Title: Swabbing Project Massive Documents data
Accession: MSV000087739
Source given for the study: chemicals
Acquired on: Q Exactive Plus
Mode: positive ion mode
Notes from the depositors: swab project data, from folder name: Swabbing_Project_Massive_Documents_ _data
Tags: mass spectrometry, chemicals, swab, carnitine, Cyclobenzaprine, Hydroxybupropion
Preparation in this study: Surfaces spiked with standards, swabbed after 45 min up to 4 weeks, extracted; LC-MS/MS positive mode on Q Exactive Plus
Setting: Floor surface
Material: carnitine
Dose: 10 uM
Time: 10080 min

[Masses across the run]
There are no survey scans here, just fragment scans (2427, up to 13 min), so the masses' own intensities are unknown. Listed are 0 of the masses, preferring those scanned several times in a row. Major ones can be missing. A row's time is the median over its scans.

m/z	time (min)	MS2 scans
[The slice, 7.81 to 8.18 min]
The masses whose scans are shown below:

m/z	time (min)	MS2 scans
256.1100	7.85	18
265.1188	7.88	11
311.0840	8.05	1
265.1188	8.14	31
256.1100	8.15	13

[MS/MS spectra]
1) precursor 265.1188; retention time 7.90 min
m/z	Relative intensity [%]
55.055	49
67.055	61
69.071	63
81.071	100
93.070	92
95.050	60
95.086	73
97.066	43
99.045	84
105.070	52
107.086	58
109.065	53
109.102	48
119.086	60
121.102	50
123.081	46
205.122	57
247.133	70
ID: Likely Phenylacetylglutamine, NC(=O)CCC(NC(=O)Cc1ccccc1)C(=O)O (C13H16N2O4, [M+H]+). Class: Carboxylic acids and derivatives. This scan alone may not settle the call.
Peaks:
123.081 C8H11O+ (C5H6N2O3 lost)
119.086 C9H11+ (C4H6N2O4 lost)
109.102 C8H13+ (C5H4N2O4 lost)
109.065 C7H9O+ (C6H8N2O3 lost)
107.086 C8H11+ (C5H6N2O4 lost)
105.070 C8H9+ (C5H8N2O4 lost)
99.045 C5H7O2+ (C8H10N2O2 lost)
97.066 C6H9O+ (C7H8N2O3 lost)
95.086 C7H11+ (C6H6N2O4 lost)
95.050 C6H7O+ (C7H10N2O3 lost)
93.070 C7H9+ (C6H8N2O4 lost)
81.071 C6H9+ (C7H8N2O4 lost)
69.071 C5H9+ (C8H8N2O4 lost)
67.055 C5H7+ (C8H10N2O4 lost)
55.055 C4H7+
Structure candidates for C13H16N2O4 [M+H]+, most likely first:
Phenylacetylglutamine, NC(=O)CCC(NC(=O)Cc1ccccc1)C(=O)O (73%)
other (27%)

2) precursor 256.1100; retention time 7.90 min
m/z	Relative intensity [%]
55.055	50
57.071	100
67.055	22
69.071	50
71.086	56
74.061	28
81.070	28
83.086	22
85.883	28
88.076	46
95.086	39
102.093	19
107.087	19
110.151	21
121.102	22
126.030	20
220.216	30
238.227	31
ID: C13H19ClNO2+; most likely C13H18ClNO2 as [M+H]+. No structure assigned. This scan alone may not settle the call.
Peaks:
107.087 C8H11+ (C5H8ClNO2 lost)
95.086 C7H11+ (C6H8ClNO2 lost)
88.076 C4H10NO+ (C9H9ClO lost)
83.086 C6H11+ (C7H8ClNO2 lost)
81.070 C6H9+ (C7H10ClNO2 lost)
74.061 C3H8NO+ (C10H11ClO lost)
71.086 C5H11+ (C8H8ClNO2 lost)
69.071 C5H9+ (C8H10ClNO2 lost)
67.055 C5H7+ (C8H12ClNO2 lost)
57.071 C4H9+ (C9H10ClNO2 lost)
55.055 C4H7+

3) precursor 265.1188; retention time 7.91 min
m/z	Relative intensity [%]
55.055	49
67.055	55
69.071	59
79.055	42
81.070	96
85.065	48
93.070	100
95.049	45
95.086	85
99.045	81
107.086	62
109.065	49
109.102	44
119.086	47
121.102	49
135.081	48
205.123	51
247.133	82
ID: Likely Phenylacetylglutamine, NC(=O)CCC(NC(=O)Cc1ccccc1)C(=O)O (C13H16N2O4, [M+H]+). This scan alone may not settle the call.
Peaks:
135.081 C9H11O+ (C4H6N2O3 lost)
119.086 C9H11+ (C4H6N2O4 lost)
109.102 C8H13+ (C5H4N2O4 lost)
109.065 C7H9O+ (C6H8N2O3 lost)
107.086 C8H11+ (C5H6N2O4 lost)
99.045 C5H7O2+ (C8H10N2O2 lost)
95.086 C7H11+ (C6H6N2O4 lost)
95.049 C6H7O+ (C7H10N2O3 lost)
93.070 C7H9+ (C6H8N2O4 lost)
85.065 C5H9O+ (C8H8N2O3 lost)
81.070 C6H9+ (C7H8N2O4 lost)
79.055 C6H7+ (C7H10N2O4 lost)
69.071 C5H9+ (C8H8N2O4 lost)
67.055 C5H7+ (C8H10N2O4 lost)
55.055 C4H7+
Structure candidates for C13H16N2O4 [M+H]+, most likely first:
Phenylacetylglutamine, NC(=O)CCC(NC(=O)Cc1ccccc1)C(=O)O (73%)
other (27%)

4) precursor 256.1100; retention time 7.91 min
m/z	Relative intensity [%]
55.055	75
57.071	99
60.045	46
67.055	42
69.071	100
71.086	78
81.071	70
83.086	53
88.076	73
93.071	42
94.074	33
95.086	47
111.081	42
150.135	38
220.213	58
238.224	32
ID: C13H19ClNO2+; most likely C13H18ClNO2 as [M+H]+. No structure assigned. This scan alone may not settle the call.
Peaks:
111.081 C7H11O+ (C6H8ClNO lost)
95.086 C7H11+ (C6H8ClNO2 lost)
93.071 C7H9+ (C6H10ClNO2 lost)
88.076 C4H10NO+ (C9H9ClO lost)
83.086 C6H11+ (C7H8ClNO2 lost)
81.071 C6H9+ (C7H10ClNO2 lost)
71.086 C5H11+ (C8H8ClNO2 lost)
69.071 C5H9+ (C8H10ClNO2 lost)
67.055 C5H7+ (C8H12ClNO2 lost)
60.045 C2H6NO+ (C11H13ClO lost)
57.071 C4H9+ (C9H10ClNO2 lost)
55.055 C4H7+

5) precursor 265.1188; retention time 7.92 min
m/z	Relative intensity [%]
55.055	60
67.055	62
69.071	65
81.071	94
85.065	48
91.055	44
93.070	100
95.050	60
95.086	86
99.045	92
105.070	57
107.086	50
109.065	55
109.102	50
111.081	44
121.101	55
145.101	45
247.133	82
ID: Likely Phenylacetylglutamine, NC(=O)CCC(NC(=O)Cc1ccccc1)C(=O)O (C13H16N2O4, [M+H]+). This scan alone may not settle the call.
Peaks:
145.101 C11H13+ (C2H4N2O4 lost)
111.081 C7H11O+ (C6H6N2O3 lost)
109.102 C8H13+ (C5H4N2O4 lost)
109.065 C7H9O+ (C6H8N2O3 lost)
107.086 C8H11+ (C5H6N2O4 lost)
105.070 C8H9+ (C5H8N2O4 lost)
99.045 C5H7O2+ (C8H10N2O2 lost)
95.086 C7H11+ (C6H6N2O4 lost)
95.050 C6H7O+ (C7H10N2O3 lost)
93.070 C7H9+ (C6H8N2O4 lost)
91.055 C7H7+ benzyl/tropylium
85.065 C5H9O+ (C8H8N2O3 lost)
81.071 C6H9+ (C7H8N2O4 lost)
69.071 C5H9+ (C8H8N2O4 lost)
67.055 C5H7+ (C8H10N2O4 lost)
55.055 C4H7+
Structure candidates for C13H16N2O4 [M+H]+, most likely first:
Phenylacetylglutamine, NC(=O)CCC(NC(=O)Cc1ccccc1)C(=O)O (75%)
other (25%)

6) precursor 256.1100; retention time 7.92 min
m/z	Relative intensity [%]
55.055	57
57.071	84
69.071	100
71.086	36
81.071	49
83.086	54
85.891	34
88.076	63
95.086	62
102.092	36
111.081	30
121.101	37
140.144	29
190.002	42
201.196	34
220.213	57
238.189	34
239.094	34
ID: C13H19ClNO2+; most likely C13H18ClNO2 as [M+H]+. No structure assigned. This scan alone may not settle the call.
Peaks:
140.144 C9H18N+ (C4HClO2 lost)
111.081 C7H11O+ (C6H8ClNO lost)
102.092 C5H12NO+ (C8H7ClO lost)
95.086 C7H11+ (C6H8ClNO2 lost)
88.076 C4H10NO+ (C9H9ClO lost)
83.086 C6H11+ (C7H8ClNO2 lost)
81.071 C6H9+ (C7H10ClNO2 lost)
71.086 C5H11+ (C8H8ClNO2 lost)
69.071 C5H9+ (C8H10ClNO2 lost)
57.071 C4H9+ (C9H10ClNO2 lost)
55.055 C4H7+

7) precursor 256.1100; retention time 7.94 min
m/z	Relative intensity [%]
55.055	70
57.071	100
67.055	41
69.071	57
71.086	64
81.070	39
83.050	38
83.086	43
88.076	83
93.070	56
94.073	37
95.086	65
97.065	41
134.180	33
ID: C13H19ClNO2+; most likely C13H18ClNO2 as [M+H]+. No structure assigned. This scan alone may not settle the call.
Peaks:
97.065 C6H9O+ (C7H10ClNO lost)
95.086 C7H11+ (C6H8ClNO2 lost)
93.070 C7H9+ (C6H10ClNO2 lost)
88.076 C4H10NO+ (C9H9ClO lost)
83.086 C6H11+ (C7H8ClNO2 lost)
83.050 C5H7O+ (C8H12ClNO lost)
81.070 C6H9+ (C7H10ClNO2 lost)
71.086 C5H11+ (C8H8ClNO2 lost)
69.071 C5H9+ (C8H10ClNO2 lost)
67.055 C5H7+ (C8H12ClNO2 lost)
57.071 C4H9+ (C9H10ClNO2 lost)
55.055 C4H7+

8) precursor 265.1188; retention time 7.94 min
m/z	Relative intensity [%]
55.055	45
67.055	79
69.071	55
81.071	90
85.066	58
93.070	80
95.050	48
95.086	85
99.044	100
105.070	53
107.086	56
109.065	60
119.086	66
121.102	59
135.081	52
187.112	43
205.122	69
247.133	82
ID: Likely Phenylacetylglutamine, NC(=O)CCC(NC(=O)Cc1ccccc1)C(=O)O (C13H16N2O4, [M+H]+). This scan alone may not settle the call.
Peaks:
135.081 C9H11O+ (C4H6N2O3 lost)
119.086 C9H11+ (C4H6N2O4 lost)
109.065 C7H9O+ (C6H8N2O3 lost)
107.086 C8H11+ (C5H6N2O4 lost)
105.070 C8H9+ (C5H8N2O4 lost)
99.044 C5H7O2+ (C8H10N2O2 lost)
95.086 C7H11+ (C6H6N2O4 lost)
95.050 C6H7O+ (C7H10N2O3 lost)
93.070 C7H9+ (C6H8N2O4 lost)
85.066 C5H9O+ (C8H8N2O3 lost)
81.071 C6H9+ (C7H8N2O4 lost)
69.071 C5H9+ (C8H8N2O4 lost)
67.055 C5H7+ (C8H10N2O4 lost)
55.055 C4H7+
Structure candidates for C13H16N2O4 [M+H]+, most likely first:
Phenylacetylglutamine, NC(=O)CCC(NC(=O)Cc1ccccc1)C(=O)O (73%)
other (27%)

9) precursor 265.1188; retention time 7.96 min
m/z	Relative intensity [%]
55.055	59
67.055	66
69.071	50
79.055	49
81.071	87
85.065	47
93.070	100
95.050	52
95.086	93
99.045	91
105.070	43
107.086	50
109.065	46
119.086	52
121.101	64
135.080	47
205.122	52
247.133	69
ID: Likely Phenylacetylglutamine, NC(=O)CCC(NC(=O)Cc1ccccc1)C(=O)O (C13H16N2O4, [M+H]+). This scan alone may not settle the call.
Peaks:
135.080 C9H11O+ (C4H6N2O3 lost)
119.086 C9H11+ (C4H6N2O4 lost)
109.065 C7H9O+ (C6H8N2O3 lost)
107.086 C8H11+ (C5H6N2O4 lost)
105.070 C8H9+ (C5H8N2O4 lost)
99.045 C5H7O2+ (C8H10N2O2 lost)
95.086 C7H11+ (C6H6N2O4 lost)
95.050 C6H7O+ (C7H10N2O3 lost)
93.070 C7H9+ (C6H8N2O4 lost)
85.065 C5H9O+ (C8H8N2O3 lost)
81.071 C6H9+ (C7H8N2O4 lost)
79.055 C6H7+ (C7H10N2O4 lost)
69.071 C5H9+ (C8H8N2O4 lost)
67.055 C5H7+ (C8H10N2O4 lost)
55.055 C4H7+
Structure candidates for C13H16N2O4 [M+H]+, most likely first:
Phenylacetylglutamine, NC(=O)CCC(NC(=O)Cc1ccccc1)C(=O)O (73%)
other (27%)

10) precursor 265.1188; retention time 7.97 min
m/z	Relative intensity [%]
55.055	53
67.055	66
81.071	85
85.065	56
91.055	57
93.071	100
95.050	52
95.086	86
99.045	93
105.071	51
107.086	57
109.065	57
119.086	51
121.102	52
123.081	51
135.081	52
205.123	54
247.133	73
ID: Likely Phenylacetylglutamine, NC(=O)CCC(NC(=O)Cc1ccccc1)C(=O)O (C13H16N2O4, [M+H]+). Class: Carboxylic acids and derivatives. This scan alone may not settle the call.
Peaks:
135.081 C9H11O+ (C4H6N2O3 lost)
123.081 C8H11O+ (C5H6N2O3 lost)
119.086 C9H11+ (C4H6N2O4 lost)
109.065 C7H9O+ (C6H8N2O3 lost)
107.086 C8H11+ (C5H6N2O4 lost)
105.071 C8H9+ (C5H8N2O4 lost)
99.045 C5H7O2+ (C8H10N2O2 lost)
95.086 C7H11+ (C6H6N2O4 lost)
95.050 C6H7O+ (C7H10N2O3 lost)
93.071 C7H9+ (C6H8N2O4 lost)
91.055 C7H7+ benzyl/tropylium
85.065 C5H9O+ (C8H8N2O3 lost)
81.071 C6H9+ (C7H8N2O4 lost)
67.055 C5H7+ (C8H10N2O4 lost)
55.055 C4H7+
Structure candidates for C13H16N2O4 [M+H]+, most likely first:
Phenylacetylglutamine, NC(=O)CCC(NC(=O)Cc1ccccc1)C(=O)O (73%)
other (27%)

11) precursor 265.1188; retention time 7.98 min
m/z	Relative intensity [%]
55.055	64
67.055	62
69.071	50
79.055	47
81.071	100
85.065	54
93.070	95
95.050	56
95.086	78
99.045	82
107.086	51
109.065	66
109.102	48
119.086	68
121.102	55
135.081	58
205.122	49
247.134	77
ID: Likely Phenylacetylglutamine, NC(=O)CCC(NC(=O)Cc1ccccc1)C(=O)O (C13H16N2O4, [M+H]+). Class: Carboxylic acids and derivatives. This scan alone may not settle the call.
Peaks:
135.081 C9H11O+ (C4H6N2O3 lost)
119.086 C9H11+ (C4H6N2O4 lost)
109.102 C8H13+ (C5H4N2O4 lost)
109.065 C7H9O+ (C6H8N2O3 lost)
107.086 C8H11+ (C5H6N2O4 lost)
99.045 C5H7O2+ (C8H10N2O2 lost)
95.086 C7H11+ (C6H6N2O4 lost)
95.050 C6H7O+ (C7H10N2O3 lost)
93.070 C7H9+ (C6H8N2O4 lost)
85.065 C5H9O+ (C8H8N2O3 lost)
81.071 C6H9+ (C7H8N2O4 lost)
79.055 C6H7+ (C7H10N2O4 lost)
69.071 C5H9+ (C8H8N2O4 lost)
67.055 C5H7+ (C8H10N2O4 lost)
55.055 C4H7+
Structure candidates for C13H16N2O4 [M+H]+, most likely first:
Phenylacetylglutamine, NC(=O)CCC(NC(=O)Cc1ccccc1)C(=O)O (73%)
other (27%)

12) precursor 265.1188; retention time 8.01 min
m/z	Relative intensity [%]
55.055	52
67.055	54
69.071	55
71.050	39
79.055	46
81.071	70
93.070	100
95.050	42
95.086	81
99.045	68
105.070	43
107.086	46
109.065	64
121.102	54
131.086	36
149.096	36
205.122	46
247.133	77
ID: Likely Phenylacetylglutamine, NC(=O)CCC(NC(=O)Cc1ccccc1)C(=O)O (C13H16N2O4, [M+H]+). This scan alone may not settle the call.
Peaks:
149.096 C10H13O+ (C3H4N2O3 lost)
131.086 C10H11+ (C3H6N2O4 lost)
109.065 C7H9O+ (C6H8N2O3 lost)
107.086 C8H11+ (C5H6N2O4 lost)
105.070 C8H9+ (C5H8N2O4 lost)
99.045 C5H7O2+ (C8H10N2O2 lost)
95.086 C7H11+ (C6H6N2O4 lost)
95.050 C6H7O+ (C7H10N2O3 lost)
93.070 C7H9+ (C6H8N2O4 lost)
81.071 C6H9+ (C7H8N2O4 lost)
79.055 C6H7+ (C7H10N2O4 lost)
71.050 C4H7O+ (C9H10N2O3 lost)
69.071 C5H9+ (C8H8N2O4 lost)
67.055 C5H7+ (C8H10N2O4 lost)
55.055 C4H7+
Structure candidates for C13H16N2O4 [M+H]+, most likely first:
Phenylacetylglutamine, NC(=O)CCC(NC(=O)Cc1ccccc1)C(=O)O (75%)
other (25%)

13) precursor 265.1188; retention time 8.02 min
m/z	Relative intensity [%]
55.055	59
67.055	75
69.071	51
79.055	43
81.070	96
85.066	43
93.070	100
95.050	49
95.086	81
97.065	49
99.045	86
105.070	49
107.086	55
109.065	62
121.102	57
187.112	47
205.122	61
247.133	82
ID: Likely Phenylacetylglutamine, NC(=O)CCC(NC(=O)Cc1ccccc1)C(=O)O (C13H16N2O4, [M+H]+). This scan alone may not settle the call.
Peaks:
109.065 C7H9O+ (C6H8N2O3 lost)
107.086 C8H11+ (C5H6N2O4 lost)
105.070 C8H9+ (C5H8N2O4 lost)
99.045 C5H7O2+ (C8H10N2O2 lost)
97.065 C6H9O+ (C7H8N2O3 lost)
95.086 C7H11+ (C6H6N2O4 lost)
95.050 C6H7O+ (C7H10N2O3 lost)
93.070 C7H9+ (C6H8N2O4 lost)
85.066 C5H9O+ (C8H8N2O3 lost)
81.070 C6H9+ (C7H8N2O4 lost)
79.055 C6H7+ (C7H10N2O4 lost)
69.071 C5H9+ (C8H8N2O4 lost)
67.055 C5H7+ (C8H10N2O4 lost)
55.055 C4H7+
Structure candidates for C13H16N2O4 [M+H]+, most likely first:
Phenylacetylglutamine, NC(=O)CCC(NC(=O)Cc1ccccc1)C(=O)O (74%)
other (26%)

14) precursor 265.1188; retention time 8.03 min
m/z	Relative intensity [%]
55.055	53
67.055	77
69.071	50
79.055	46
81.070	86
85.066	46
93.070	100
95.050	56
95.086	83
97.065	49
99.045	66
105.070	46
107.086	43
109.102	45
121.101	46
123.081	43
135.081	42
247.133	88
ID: Likely Phenylacetylglutamine, NC(=O)CCC(NC(=O)Cc1ccccc1)C(=O)O (C13H16N2O4, [M+H]+). This scan alone may not settle the call.
Peaks:
135.081 C9H11O+ (C4H6N2O3 lost)
123.081 C8H11O+ (C5H6N2O3 lost)
109.102 C8H13+ (C5H4N2O4 lost)
107.086 C8H11+ (C5H6N2O4 lost)
105.070 C8H9+ (C5H8N2O4 lost)
99.045 C5H7O2+ (C8H10N2O2 lost)
97.065 C6H9O+ (C7H8N2O3 lost)
95.086 C7H11+ (C6H6N2O4 lost)
95.050 C6H7O+ (C7H10N2O3 lost)
93.070 C7H9+ (C6H8N2O4 lost)
85.066 C5H9O+ (C8H8N2O3 lost)
81.070 C6H9+ (C7H8N2O4 lost)
79.055 C6H7+ (C7H10N2O4 lost)
69.071 C5H9+ (C8H8N2O4 lost)
67.055 C5H7+ (C8H10N2O4 lost)
55.055 C4H7+
Structure candidates for C13H16N2O4 [M+H]+, most likely first:
Phenylacetylglutamine, NC(=O)CCC(NC(=O)Cc1ccccc1)C(=O)O (75%)
2-amino-5-oxo-5-[(2-phenylacetyl)amino]pentanoic acid, NC(CCC(=O)NC(=O)Cc1ccccc1)C(=O)O (3%)
other (22%)

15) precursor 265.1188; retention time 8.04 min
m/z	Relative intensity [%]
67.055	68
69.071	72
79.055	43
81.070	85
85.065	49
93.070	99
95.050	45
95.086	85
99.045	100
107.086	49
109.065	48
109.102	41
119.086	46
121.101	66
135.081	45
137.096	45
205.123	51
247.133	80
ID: Likely Phenylacetylglutamine, NC(=O)CCC(NC(=O)Cc1ccccc1)C(=O)O (C13H16N2O4, [M+H]+). Class: Carboxylic acids and derivatives. This scan alone may not settle the call.
Peaks:
137.096 C9H13O+ (C4H4N2O3 lost)
135.081 C9H11O+ (C4H6N2O3 lost)
119.086 C9H11+ (C4H6N2O4 lost)
109.102 C8H13+ (C5H4N2O4 lost)
109.065 C7H9O+ (C6H8N2O3 lost)
107.086 C8H11+ (C5H6N2O4 lost)
99.045 C5H7O2+ (C8H10N2O2 lost)
95.086 C7H11+ (C6H6N2O4 lost)
95.050 C6H7O+ (C7H10N2O3 lost)
93.070 C7H9+ (C6H8N2O4 lost)
85.065 C5H9O+ (C8H8N2O3 lost)
81.070 C6H9+ (C7H8N2O4 lost)
79.055 C6H7+ (C7H10N2O4 lost)
69.071 C5H9+ (C8H8N2O4 lost)
67.055 C5H7+ (C8H10N2O4 lost)
Structure candidates for C13H16N2O4 [M+H]+, most likely first:
Phenylacetylglutamine, NC(=O)CCC(NC(=O)Cc1ccccc1)C(=O)O (75%)
other (25%)

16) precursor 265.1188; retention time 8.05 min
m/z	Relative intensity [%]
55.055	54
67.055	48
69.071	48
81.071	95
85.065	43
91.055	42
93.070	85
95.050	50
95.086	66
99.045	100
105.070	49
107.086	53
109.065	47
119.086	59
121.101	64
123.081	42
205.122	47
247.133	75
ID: Likely Phenylacetylglutamine, NC(=O)CCC(NC(=O)Cc1ccccc1)C(=O)O (C13H16N2O4, [M+H]+). This scan alone may not settle the call.
Peaks:
123.081 C8H11O+ (C5H6N2O3 lost)
119.086 C9H11+ (C4H6N2O4 lost)
109.065 C7H9O+ (C6H8N2O3 lost)
107.086 C8H11+ (C5H6N2O4 lost)
105.070 C8H9+ (C5H8N2O4 lost)
99.045 C5H7O2+ (C8H10N2O2 lost)
95.086 C7H11+ (C6H6N2O4 lost)
95.050 C6H7O+ (C7H10N2O3 lost)
93.070 C7H9+ (C6H8N2O4 lost)
91.055 C7H7+ benzyl/tropylium
85.065 C5H9O+ (C8H8N2O3 lost)
81.071 C6H9+ (C7H8N2O4 lost)
69.071 C5H9+ (C8H8N2O4 lost)
67.055 C5H7+ (C8H10N2O4 lost)
55.055 C4H7+
Structure candidates for C13H16N2O4 [M+H]+, most likely first:
Phenylacetylglutamine, NC(=O)CCC(NC(=O)Cc1ccccc1)C(=O)O (75%)
2-amino-5-oxo-5-[(2-phenylacetyl)amino]pentanoic acid, NC(CCC(=O)NC(=O)Cc1ccccc1)C(=O)O (3%)
other (22%)

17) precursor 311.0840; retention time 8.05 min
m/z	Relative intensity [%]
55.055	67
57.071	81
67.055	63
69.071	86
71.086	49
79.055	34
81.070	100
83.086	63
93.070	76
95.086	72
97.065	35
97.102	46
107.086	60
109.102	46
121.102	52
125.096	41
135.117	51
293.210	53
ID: Best ion formula, uncertain: C12H15N4O4S+. This scan alone may not settle the call.
Peaks:
135.117 C10H15+ (C2N4O4S lost)
125.096 C8H13O+ (C4H2N4O3S lost)
109.102 C8H13+
107.086 C8H11+
97.065 C6H9O+
95.086 C7H11+
93.070 C7H9+
83.086 C6H11+
81.070 C6H9+
79.055 C6H7+
71.086 C5H11+
69.071 C5H9+
67.055 C5H7+
57.071 C4H9+
55.055 C4H7+

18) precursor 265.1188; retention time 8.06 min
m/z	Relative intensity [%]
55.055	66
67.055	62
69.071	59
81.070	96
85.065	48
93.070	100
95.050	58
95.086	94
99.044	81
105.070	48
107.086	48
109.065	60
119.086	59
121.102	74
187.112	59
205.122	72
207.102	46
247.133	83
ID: Likely Phenylacetylglutamine, NC(=O)CCC(NC(=O)Cc1ccccc1)C(=O)O (C13H16N2O4, [M+H]+). This scan alone may not settle the call.
Peaks:
207.102 C12H15O3+ (CH2N2O lost)
119.086 C9H11+ (C4H6N2O4 lost)
109.065 C7H9O+ (C6H8N2O3 lost)
107.086 C8H11+ (C5H6N2O4 lost)
105.070 C8H9+ (C5H8N2O4 lost)
99.044 C5H7O2+ (C8H10N2O2 lost)
95.086 C7H11+ (C6H6N2O4 lost)
95.050 C6H7O+ (C7H10N2O3 lost)
93.070 C7H9+ (C6H8N2O4 lost)
85.065 C5H9O+ (C8H8N2O3 lost)
81.070 C6H9+ (C7H8N2O4 lost)
69.071 C5H9+ (C8H8N2O4 lost)
67.055 C5H7+ (C8H10N2O4 lost)
55.055 C4H7+
Structure candidates for C13H16N2O4 [M+H]+, most likely first:
Phenylacetylglutamine, NC(=O)CCC(NC(=O)Cc1ccccc1)C(=O)O (75%)
2-amino-5-oxo-5-[(2-phenylacetyl)amino]pentanoic acid, NC(CCC(=O)NC(=O)Cc1ccccc1)C(=O)O (3%)
other (22%)

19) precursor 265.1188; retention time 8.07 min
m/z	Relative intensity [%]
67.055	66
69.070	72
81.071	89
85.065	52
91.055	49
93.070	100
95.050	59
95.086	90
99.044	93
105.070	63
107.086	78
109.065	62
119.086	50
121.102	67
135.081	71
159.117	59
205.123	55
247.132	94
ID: Likely Phenylacetylglutamine, NC(=O)CCC(NC(=O)Cc1ccccc1)C(=O)O (C13H16N2O4, [M+H]+). This scan alone may not settle the call.
Peaks:
159.117 C12H15+ (CH2N2O4 lost)
135.081 C9H11O+ (C4H6N2O3 lost)
119.086 C9H11+ (C4H6N2O4 lost)
109.065 C7H9O+ (C6H8N2O3 lost)
107.086 C8H11+ (C5H6N2O4 lost)
105.070 C8H9+ (C5H8N2O4 lost)
99.044 C5H7O2+ (C8H10N2O2 lost)
95.086 C7H11+ (C6H6N2O4 lost)
95.050 C6H7O+ (C7H10N2O3 lost)
93.070 C7H9+ (C6H8N2O4 lost)
91.055 C7H7+ benzyl/tropylium
85.065 C5H9O+ (C8H8N2O3 lost)
81.071 C6H9+ (C7H8N2O4 lost)
69.070 C5H9+ (C8H8N2O4 lost)
67.055 C5H7+ (C8H10N2O4 lost)
Structure candidates for C13H16N2O4 [M+H]+, most likely first:
Phenylacetylglutamine, NC(=O)CCC(NC(=O)Cc1ccccc1)C(=O)O (75%)
2-amino-5-oxo-5-[(2-phenylacetyl)amino]pentanoic acid, NC(CCC(=O)NC(=O)Cc1ccccc1)C(=O)O (3%)
other (22%)

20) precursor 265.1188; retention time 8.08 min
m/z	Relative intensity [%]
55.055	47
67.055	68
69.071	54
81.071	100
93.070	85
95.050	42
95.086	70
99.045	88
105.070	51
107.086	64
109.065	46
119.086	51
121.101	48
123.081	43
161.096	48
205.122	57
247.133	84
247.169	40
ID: Likely Phenylacetylglutamine, NC(=O)CCC(NC(=O)Cc1ccccc1)C(=O)O (C13H16N2O4, [M+H]+). This scan alone may not settle the call.
Peaks:
161.096 C11H13O+ (C2H4N2O3 lost)
123.081 C8H11O+ (C5H6N2O3 lost)
119.086 C9H11+ (C4H6N2O4 lost)
109.065 C7H9O+ (C6H8N2O3 lost)
107.086 C8H11+ (C5H6N2O4 lost)
105.070 C8H9+ (C5H8N2O4 lost)
99.045 C5H7O2+ (C8H10N2O2 lost)
95.086 C7H11+ (C6H6N2O4 lost)
95.050 C6H7O+ (C7H10N2O3 lost)
93.070 C7H9+ (C6H8N2O4 lost)
81.071 C6H9+ (C7H8N2O4 lost)
69.071 C5H9+ (C8H8N2O4 lost)
67.055 C5H7+ (C8H10N2O4 lost)
55.055 C4H7+
Structure candidates for C13H16N2O4 [M+H]+, most likely first:
Phenylacetylglutamine, NC(=O)CCC(NC(=O)Cc1ccccc1)C(=O)O (73%)
other (27%)

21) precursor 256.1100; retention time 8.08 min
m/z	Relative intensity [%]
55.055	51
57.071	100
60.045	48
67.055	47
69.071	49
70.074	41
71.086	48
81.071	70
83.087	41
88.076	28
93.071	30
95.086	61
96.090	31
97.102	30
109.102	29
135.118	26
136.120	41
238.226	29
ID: C13H19ClNO2+; most likely C13H18ClNO2 as [M+H]+. No structure assigned. This scan alone may not settle the call.
Peaks:
135.118 C10H15+ (C3H4ClNO2 lost)
109.102 C8H13+ (C5H6ClNO2 lost)
97.102 C7H13+ (C6H6ClNO2 lost)
95.086 C7H11+ (C6H8ClNO2 lost)
93.071 C7H9+ (C6H10ClNO2 lost)
88.076 C4H10NO+ (C9H9ClO lost)
83.087 C6H11+ (C7H8ClNO2 lost)
81.071 C6H9+ (C7H10ClNO2 lost)
71.086 C5H11+ (C8H8ClNO2 lost)
69.071 C5H9+ (C8H10ClNO2 lost)
67.055 C5H7+ (C8H12ClNO2 lost)
60.045 C2H6NO+ (C11H13ClO lost)
57.071 C4H9+ (C9H10ClNO2 lost)
55.055 C4H7+

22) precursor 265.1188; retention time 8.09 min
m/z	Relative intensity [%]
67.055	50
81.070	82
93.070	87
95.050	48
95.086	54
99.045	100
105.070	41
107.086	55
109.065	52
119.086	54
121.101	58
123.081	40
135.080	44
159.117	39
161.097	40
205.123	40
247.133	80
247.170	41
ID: Likely Phenylacetylglutamine, NC(=O)CCC(NC(=O)Cc1ccccc1)C(=O)O (C13H16N2O4, [M+H]+). This scan alone may not settle the call.
Peaks:
161.097 C11H13O+ (C2H4N2O3 lost)
159.117 C12H15+ (CH2N2O4 lost)
135.080 C9H11O+ (C4H6N2O3 lost)
123.081 C8H11O+ (C5H6N2O3 lost)
119.086 C9H11+ (C4H6N2O4 lost)
109.065 C7H9O+ (C6H8N2O3 lost)
107.086 C8H11+ (C5H6N2O4 lost)
105.070 C8H9+ (C5H8N2O4 lost)
99.045 C5H7O2+ (C8H10N2O2 lost)
95.086 C7H11+ (C6H6N2O4 lost)
95.050 C6H7O+ (C7H10N2O3 lost)
93.070 C7H9+ (C6H8N2O4 lost)
81.070 C6H9+ (C7H8N2O4 lost)
67.055 C5H7+ (C8H10N2O4 lost)
Structure candidates for C13H16N2O4 [M+H]+, most likely first:
Phenylacetylglutamine, NC(=O)CCC(NC(=O)Cc1ccccc1)C(=O)O (73%)
other (27%)

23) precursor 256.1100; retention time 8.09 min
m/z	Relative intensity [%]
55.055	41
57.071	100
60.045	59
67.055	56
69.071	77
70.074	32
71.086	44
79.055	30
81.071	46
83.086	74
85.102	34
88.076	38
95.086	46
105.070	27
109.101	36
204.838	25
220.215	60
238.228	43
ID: Best ion formula, uncertain: C13H19ClNO2+. This scan alone may not settle the call.
Peaks:
109.101 C8H13+ (C5H6ClNO2 lost)
105.070 C8H9+ (C5H10ClNO2 lost)
95.086 C7H11+ (C6H8ClNO2 lost)
88.076 C4H10NO+ (C9H9ClO lost)
85.102 C6H13+ (C7H6ClNO2 lost)
83.086 C6H11+ (C7H8ClNO2 lost)
81.071 C6H9+ (C7H10ClNO2 lost)
79.055 C6H7+ (C7H12ClNO2 lost)
71.086 C5H11+ (C8H8ClNO2 lost)
69.071 C5H9+ (C8H10ClNO2 lost)
67.055 C5H7+ (C8H12ClNO2 lost)
60.045 C2H6NO+ (C11H13ClO lost)
57.071 C4H9+ (C9H10ClNO2 lost)
55.055 C4H7+

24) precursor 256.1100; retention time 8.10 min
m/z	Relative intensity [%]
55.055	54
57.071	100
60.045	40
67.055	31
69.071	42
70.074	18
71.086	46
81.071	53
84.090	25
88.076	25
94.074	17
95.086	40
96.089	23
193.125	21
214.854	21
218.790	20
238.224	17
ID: C13H19ClNO2+; most likely C13H18ClNO2 as [M+H]+. No structure assigned. This scan alone may not settle the call.
Peaks:
95.086 C7H11+ (C6H8ClNO2 lost)
88.076 C4H10NO+ (C9H9ClO lost)
81.071 C6H9+ (C7H10ClNO2 lost)
71.086 C5H11+ (C8H8ClNO2 lost)
69.071 C5H9+ (C8H10ClNO2 lost)
67.055 C5H7+ (C8H12ClNO2 lost)
60.045 C2H6NO+ (C11H13ClO lost)
57.071 C4H9+ (C9H10ClNO2 lost)
55.055 C4H7+

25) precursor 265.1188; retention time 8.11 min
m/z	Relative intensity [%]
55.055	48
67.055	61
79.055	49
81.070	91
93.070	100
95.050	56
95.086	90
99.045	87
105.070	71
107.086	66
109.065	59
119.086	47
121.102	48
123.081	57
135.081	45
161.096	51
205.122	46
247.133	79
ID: Likely Phenylacetylglutamine, NC(=O)CCC(NC(=O)Cc1ccccc1)C(=O)O (C13H16N2O4, [M+H]+). This scan alone may not settle the call.
Peaks:
161.096 C11H13O+ (C2H4N2O3 lost)
135.081 C9H11O+ (C4H6N2O3 lost)
123.081 C8H11O+ (C5H6N2O3 lost)
119.086 C9H11+ (C4H6N2O4 lost)
109.065 C7H9O+ (C6H8N2O3 lost)
107.086 C8H11+ (C5H6N2O4 lost)
105.070 C8H9+ (C5H8N2O4 lost)
99.045 C5H7O2+ (C8H10N2O2 lost)
95.086 C7H11+ (C6H6N2O4 lost)
95.050 C6H7O+ (C7H10N2O3 lost)
93.070 C7H9+ (C6H8N2O4 lost)
81.070 C6H9+ (C7H8N2O4 lost)
79.055 C6H7+ (C7H10N2O4 lost)
67.055 C5H7+ (C8H10N2O4 lost)
55.055 C4H7+
Structure candidates for C13H16N2O4 [M+H]+, most likely first:
Phenylacetylglutamine, NC(=O)CCC(NC(=O)Cc1ccccc1)C(=O)O (75%)
other (25%)

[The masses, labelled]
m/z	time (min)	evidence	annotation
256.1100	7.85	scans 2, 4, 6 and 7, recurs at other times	probably C13H18ClNO2 [M+H]+ (perhaps background, or a peak's tail)
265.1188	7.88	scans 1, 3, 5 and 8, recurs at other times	likely Phenylacetylglutamine, C13H16N2O4 [M+H]+ (perhaps background, or a peak's tail)
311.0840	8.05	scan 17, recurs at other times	tentatively C12H15N4O4S+ (perhaps background, or a peak's tail)
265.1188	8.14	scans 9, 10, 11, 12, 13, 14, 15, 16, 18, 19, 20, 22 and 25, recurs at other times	likely Phenylacetylglutamine, C13H16N2O4 [M+H]+ (perhaps background, or a peak's tail)
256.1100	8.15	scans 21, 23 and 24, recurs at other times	probably C13H18ClNO2 [M+H]+ (perhaps background, or a peak's tail)